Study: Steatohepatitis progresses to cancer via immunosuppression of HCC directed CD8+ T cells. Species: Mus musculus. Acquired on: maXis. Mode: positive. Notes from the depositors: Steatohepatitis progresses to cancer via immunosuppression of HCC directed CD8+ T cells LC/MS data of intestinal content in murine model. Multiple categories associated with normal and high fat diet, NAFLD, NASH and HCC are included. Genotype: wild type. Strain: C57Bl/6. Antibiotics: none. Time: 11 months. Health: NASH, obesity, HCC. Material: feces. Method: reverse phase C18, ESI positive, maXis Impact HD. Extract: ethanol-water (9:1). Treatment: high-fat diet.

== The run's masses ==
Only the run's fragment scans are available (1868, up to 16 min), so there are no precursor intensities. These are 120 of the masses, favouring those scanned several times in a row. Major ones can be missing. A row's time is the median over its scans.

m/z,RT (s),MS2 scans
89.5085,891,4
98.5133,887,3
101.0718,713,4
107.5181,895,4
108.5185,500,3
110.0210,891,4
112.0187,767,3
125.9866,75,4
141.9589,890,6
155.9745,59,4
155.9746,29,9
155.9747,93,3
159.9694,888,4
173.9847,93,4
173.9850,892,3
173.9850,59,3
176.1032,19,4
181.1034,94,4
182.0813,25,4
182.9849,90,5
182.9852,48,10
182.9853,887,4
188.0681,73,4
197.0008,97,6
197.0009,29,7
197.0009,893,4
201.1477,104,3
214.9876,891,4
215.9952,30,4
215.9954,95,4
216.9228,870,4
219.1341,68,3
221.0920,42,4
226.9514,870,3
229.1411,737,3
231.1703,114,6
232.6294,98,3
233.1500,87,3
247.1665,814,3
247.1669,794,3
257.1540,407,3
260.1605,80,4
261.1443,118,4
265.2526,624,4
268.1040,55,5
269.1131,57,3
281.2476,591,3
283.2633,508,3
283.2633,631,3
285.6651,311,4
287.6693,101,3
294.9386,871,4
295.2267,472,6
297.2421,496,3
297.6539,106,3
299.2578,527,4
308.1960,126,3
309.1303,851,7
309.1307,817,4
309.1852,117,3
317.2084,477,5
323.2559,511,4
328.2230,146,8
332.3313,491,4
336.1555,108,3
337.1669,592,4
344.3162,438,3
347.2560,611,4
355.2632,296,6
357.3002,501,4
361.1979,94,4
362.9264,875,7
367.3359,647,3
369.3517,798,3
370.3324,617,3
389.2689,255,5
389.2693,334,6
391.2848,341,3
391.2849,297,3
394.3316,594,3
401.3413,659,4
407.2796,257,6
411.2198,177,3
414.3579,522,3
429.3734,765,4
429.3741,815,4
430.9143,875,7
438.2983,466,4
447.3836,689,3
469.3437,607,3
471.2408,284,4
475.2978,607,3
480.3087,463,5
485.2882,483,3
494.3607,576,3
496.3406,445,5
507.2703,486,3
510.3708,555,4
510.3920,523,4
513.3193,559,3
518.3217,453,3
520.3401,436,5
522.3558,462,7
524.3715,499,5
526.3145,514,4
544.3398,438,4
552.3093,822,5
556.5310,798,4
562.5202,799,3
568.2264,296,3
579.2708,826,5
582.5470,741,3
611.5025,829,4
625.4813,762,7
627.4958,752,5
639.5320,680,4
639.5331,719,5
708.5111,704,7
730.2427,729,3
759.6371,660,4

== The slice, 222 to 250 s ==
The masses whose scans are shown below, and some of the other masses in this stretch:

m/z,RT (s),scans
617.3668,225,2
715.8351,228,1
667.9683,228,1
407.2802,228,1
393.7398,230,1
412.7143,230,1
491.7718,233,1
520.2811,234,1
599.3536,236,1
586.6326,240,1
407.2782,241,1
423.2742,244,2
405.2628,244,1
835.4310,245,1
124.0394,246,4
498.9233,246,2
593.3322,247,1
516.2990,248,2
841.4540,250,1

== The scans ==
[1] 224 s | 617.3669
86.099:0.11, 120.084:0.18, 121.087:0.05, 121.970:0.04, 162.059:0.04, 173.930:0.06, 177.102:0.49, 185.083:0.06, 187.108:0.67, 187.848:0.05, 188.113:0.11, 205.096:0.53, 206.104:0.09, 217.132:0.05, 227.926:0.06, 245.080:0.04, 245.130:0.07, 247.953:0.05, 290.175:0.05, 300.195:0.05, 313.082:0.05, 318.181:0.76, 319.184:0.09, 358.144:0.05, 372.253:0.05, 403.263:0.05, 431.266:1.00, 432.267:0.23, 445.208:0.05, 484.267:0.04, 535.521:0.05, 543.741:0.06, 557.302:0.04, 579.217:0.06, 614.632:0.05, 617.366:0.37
Likely formula C31H48N6O7 ([M+H]+, ion C31H49N6O7+). Estimated probability 0.94. Likely class: Polypeptides.
Assigned peaks:
- m/z 177.102 C10H13N2O+
- m/z 185.083 C10H9N4+
- m/z 187.108 C8H15N2O3+
- m/z 245.130 C14H17N2O2+
- m/z 290.175 C17H24NO3+
- m/z 313.082 C16H13N2O5+
- m/z 431.266 C23H35N4O4+
- m/z 445.208 C22H29N4O6+
- m/z 617.366 precursor

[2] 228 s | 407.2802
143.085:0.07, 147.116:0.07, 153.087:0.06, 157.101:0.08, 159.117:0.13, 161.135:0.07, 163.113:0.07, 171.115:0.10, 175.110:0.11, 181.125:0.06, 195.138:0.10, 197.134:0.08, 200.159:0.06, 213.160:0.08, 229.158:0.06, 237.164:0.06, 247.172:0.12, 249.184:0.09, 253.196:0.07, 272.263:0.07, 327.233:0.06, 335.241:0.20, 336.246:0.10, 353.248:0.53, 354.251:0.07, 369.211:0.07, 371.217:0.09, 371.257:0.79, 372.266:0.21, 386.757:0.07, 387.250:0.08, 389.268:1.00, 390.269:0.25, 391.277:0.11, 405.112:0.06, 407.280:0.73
Likely formula C24H38O5 ([M+H]+, ion C24H39O5+). Estimated probability 0.80.
Assigned peaks:
- m/z 159.117 C12H15+
- m/z 163.113 C11H15O+
- m/z 195.138 C12H19O2+
- m/z 327.233 C22H31O2+
- m/z 353.248 C24H33O2+ (3 H2O lost)
- m/z 372.266 C24H36O3+•
- m/z 389.268 C24H37O4+ (H2O lost)
- m/z 407.280 precursor

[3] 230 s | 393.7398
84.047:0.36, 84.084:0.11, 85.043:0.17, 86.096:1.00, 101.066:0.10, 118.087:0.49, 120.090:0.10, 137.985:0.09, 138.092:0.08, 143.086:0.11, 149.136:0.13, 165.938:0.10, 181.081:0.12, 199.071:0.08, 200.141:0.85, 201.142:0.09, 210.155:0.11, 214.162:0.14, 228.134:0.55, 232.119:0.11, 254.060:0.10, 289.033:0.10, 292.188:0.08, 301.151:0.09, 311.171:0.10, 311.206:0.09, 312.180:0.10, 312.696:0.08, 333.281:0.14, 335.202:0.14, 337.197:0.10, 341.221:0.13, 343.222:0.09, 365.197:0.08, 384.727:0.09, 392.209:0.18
By mass alone: 143.086 C11H11+, 138.092 C8H12NO+, 118.087 C5H12NO2+.

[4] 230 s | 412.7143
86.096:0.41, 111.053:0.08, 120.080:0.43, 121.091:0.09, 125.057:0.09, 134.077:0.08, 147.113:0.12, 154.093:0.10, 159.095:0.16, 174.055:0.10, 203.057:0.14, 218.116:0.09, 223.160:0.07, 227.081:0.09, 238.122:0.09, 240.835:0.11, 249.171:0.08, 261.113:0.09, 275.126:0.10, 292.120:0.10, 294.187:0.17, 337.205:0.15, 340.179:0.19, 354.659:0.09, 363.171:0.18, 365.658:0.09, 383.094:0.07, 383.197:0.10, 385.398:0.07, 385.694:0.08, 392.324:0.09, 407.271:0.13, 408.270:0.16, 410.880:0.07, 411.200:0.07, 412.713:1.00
By mass alone: 147.113 C6H15N2O2+, 86.096 C5H12N+. Often a marker: 86.096 (leucine or isoleucine immonium); isomers are possible.

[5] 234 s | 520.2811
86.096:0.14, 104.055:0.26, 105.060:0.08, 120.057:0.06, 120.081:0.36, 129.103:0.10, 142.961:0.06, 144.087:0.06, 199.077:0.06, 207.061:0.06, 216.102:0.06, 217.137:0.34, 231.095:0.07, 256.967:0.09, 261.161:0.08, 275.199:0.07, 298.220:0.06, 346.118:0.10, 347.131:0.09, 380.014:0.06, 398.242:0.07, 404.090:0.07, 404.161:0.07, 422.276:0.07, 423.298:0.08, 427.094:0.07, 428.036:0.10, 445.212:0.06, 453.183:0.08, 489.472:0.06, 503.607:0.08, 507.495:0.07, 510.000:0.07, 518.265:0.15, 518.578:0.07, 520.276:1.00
By mass alone: 129.103 C6H13N2O+, 120.081 C8H10N+, 86.096 C5H12N+. Often a marker: 120.081 (phenylalanine immonium), 86.096 (leucine or isoleucine immonium); isomers are possible.

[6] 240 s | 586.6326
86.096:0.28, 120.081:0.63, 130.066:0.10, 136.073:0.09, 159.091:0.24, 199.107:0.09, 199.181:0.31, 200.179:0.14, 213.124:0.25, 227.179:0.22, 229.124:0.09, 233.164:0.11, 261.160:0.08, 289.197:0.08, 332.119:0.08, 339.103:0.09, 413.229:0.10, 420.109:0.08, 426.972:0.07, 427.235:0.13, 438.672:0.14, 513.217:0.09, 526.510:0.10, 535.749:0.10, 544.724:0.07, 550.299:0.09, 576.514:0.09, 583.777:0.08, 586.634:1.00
By mass alone: 130.066 C9H8N+, 120.081 C8H10N+. Often a marker: 130.066 (indole methylene), 120.081 (phenylalanine immonium); isomers are possible.

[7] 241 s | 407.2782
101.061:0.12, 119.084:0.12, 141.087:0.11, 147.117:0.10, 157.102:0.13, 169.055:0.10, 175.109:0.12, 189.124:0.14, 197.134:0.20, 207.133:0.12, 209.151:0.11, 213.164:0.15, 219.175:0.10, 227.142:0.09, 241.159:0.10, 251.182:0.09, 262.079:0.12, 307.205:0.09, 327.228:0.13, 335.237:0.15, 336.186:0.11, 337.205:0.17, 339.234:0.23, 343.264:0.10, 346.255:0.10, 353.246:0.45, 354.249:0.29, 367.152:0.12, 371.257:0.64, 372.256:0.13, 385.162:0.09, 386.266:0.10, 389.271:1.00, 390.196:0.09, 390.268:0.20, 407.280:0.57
Likely formula C24H38O5 ([M+H]+, ion C24H39O5+).

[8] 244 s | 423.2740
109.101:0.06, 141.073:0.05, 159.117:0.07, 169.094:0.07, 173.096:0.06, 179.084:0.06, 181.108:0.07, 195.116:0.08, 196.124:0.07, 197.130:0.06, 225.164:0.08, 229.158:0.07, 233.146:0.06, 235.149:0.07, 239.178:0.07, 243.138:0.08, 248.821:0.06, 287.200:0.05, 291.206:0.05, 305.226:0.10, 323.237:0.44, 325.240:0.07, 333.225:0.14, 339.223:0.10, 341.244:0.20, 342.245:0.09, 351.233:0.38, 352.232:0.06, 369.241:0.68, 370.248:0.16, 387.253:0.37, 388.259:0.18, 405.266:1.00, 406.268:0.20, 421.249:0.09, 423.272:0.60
Neutral losses: H2O to 405.266, 2 H2O to 387.253. By mass alone: 159.117 C12H15+, 109.101 C8H13+.

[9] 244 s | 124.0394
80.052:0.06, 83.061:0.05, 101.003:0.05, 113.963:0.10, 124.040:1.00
Ion formula C6H6NO2+; adduct and structure open.

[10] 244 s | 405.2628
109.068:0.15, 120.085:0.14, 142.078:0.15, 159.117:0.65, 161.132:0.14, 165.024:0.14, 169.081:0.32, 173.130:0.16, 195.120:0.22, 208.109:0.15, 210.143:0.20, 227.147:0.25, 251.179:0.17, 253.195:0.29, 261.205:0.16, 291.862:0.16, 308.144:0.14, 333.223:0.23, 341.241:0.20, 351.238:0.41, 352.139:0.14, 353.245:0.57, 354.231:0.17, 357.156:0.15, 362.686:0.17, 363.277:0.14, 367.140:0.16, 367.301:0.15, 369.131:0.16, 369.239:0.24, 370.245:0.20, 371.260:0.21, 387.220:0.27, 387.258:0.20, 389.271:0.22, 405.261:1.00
By mass alone: 159.117 C12H15+.

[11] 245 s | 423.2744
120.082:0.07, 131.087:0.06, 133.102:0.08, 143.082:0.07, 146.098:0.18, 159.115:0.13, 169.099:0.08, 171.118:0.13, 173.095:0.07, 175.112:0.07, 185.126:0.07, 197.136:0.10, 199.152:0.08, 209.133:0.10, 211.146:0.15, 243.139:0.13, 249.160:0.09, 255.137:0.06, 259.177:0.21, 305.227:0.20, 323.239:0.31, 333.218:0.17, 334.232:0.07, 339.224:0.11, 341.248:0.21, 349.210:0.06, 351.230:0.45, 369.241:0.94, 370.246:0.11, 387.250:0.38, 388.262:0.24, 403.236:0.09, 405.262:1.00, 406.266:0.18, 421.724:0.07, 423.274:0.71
Ion formula C24H39O6+; adduct and structure open. A better scan would help confirm this.

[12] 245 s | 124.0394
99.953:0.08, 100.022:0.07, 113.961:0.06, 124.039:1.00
Ion formula probably C6H6NO2+.

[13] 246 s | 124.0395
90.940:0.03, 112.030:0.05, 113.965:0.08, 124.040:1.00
Ion formula probably C6H6NO2+.

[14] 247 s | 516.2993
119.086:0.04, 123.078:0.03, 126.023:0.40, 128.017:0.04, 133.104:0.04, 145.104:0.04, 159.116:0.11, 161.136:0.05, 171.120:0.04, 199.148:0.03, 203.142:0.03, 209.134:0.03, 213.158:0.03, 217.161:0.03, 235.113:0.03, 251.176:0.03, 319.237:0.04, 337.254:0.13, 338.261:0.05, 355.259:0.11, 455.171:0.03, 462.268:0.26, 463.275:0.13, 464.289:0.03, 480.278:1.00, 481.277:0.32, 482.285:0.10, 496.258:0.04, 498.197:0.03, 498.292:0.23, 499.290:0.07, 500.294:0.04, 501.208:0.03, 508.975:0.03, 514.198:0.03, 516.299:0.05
[M+H]+ of C26H45NO7S; best candidate, uncertain: taurohyocholic acid, CC(CCC(=O)NCCS(=O)(=O)O)C1CCC2C3C(O)C(O)C4CC(O)CCC4(C)C3CCC12C. Estimated probability 0.55. Likely class: Steroids and steroid derivatives.
Ranked candidates for C26H45NO7S [M+H]+:
- 0.55 taurohyocholic acid, CC(CCC(=O)NCCS(=O)(=O)O)C1CCC2C3C(O)C(O)C4CC(O)CCC4(C)C3CCC12C
- 0.07 CC(CCC(=O)NCCS(=O)(=O)O)C1CCC2C3CC(O)C4CC(O)CCC4(C)C3CC(O)C12C
- 0.05 CC(CCC(=O)NCCS(=O)(=O)O)C1CCC2C3(O)CCC4CC(O)CCC4(C)C3CC(O)C12C
- 0.33 not listed
Assigned peaks:
- m/z 126.023 C2H8NO3S+
- m/z 161.136 C9H21S+
- m/z 171.120 C10H19S+
- m/z 337.254 C24H33O+
- m/z 462.268 C26H40NO4S+ (3 H2O lost)
- m/z 463.275 C23H43O7S+ (C3H3N lost)
- m/z 480.278 C26H42NO5S+ (2 H2O lost)
- m/z 516.299 precursor

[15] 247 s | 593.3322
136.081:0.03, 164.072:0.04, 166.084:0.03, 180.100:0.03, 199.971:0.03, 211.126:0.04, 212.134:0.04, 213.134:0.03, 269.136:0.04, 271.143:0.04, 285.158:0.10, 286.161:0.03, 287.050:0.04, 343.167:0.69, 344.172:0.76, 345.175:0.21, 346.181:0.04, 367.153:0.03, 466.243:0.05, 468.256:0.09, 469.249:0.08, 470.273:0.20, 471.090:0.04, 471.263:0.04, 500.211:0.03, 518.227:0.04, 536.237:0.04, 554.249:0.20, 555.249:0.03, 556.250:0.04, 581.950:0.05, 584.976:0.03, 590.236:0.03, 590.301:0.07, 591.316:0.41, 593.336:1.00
Ion formula probably C33H45N4O6+. A better scan would help confirm this.

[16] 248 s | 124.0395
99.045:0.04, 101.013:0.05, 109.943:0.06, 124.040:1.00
Ion formula probably C6H6NO2+.

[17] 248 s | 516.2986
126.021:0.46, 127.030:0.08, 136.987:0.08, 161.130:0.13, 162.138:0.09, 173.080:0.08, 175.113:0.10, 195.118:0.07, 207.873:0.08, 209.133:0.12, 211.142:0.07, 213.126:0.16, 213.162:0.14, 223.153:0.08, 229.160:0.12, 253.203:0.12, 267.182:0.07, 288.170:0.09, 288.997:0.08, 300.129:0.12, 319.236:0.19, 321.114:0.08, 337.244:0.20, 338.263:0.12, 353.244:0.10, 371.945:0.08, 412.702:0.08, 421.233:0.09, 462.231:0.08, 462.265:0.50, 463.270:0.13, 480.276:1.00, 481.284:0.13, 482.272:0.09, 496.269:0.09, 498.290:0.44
Ion formula C26H46NO7S+; adduct and structure open.

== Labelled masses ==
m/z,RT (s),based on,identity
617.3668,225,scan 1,probably C31H48N6O7 [M+H]+
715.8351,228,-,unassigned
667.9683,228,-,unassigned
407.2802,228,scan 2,probably C24H38O5 [M+H]+
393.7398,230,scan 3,unassigned
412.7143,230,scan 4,unassigned
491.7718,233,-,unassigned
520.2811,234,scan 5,unassigned
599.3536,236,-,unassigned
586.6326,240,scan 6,unassigned
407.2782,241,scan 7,probably C24H38O5 [M+H]+
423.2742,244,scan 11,probably C24H39O6+
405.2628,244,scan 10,unassigned
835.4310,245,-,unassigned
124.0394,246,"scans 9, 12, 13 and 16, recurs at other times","probably C6H6NO2+ (perhaps background, or a peak's tail)"
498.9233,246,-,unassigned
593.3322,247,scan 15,tentatively C33H45N4O6+
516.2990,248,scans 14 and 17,"tentatively taurohyocholic acid, C26H45NO7S [M+H]+"
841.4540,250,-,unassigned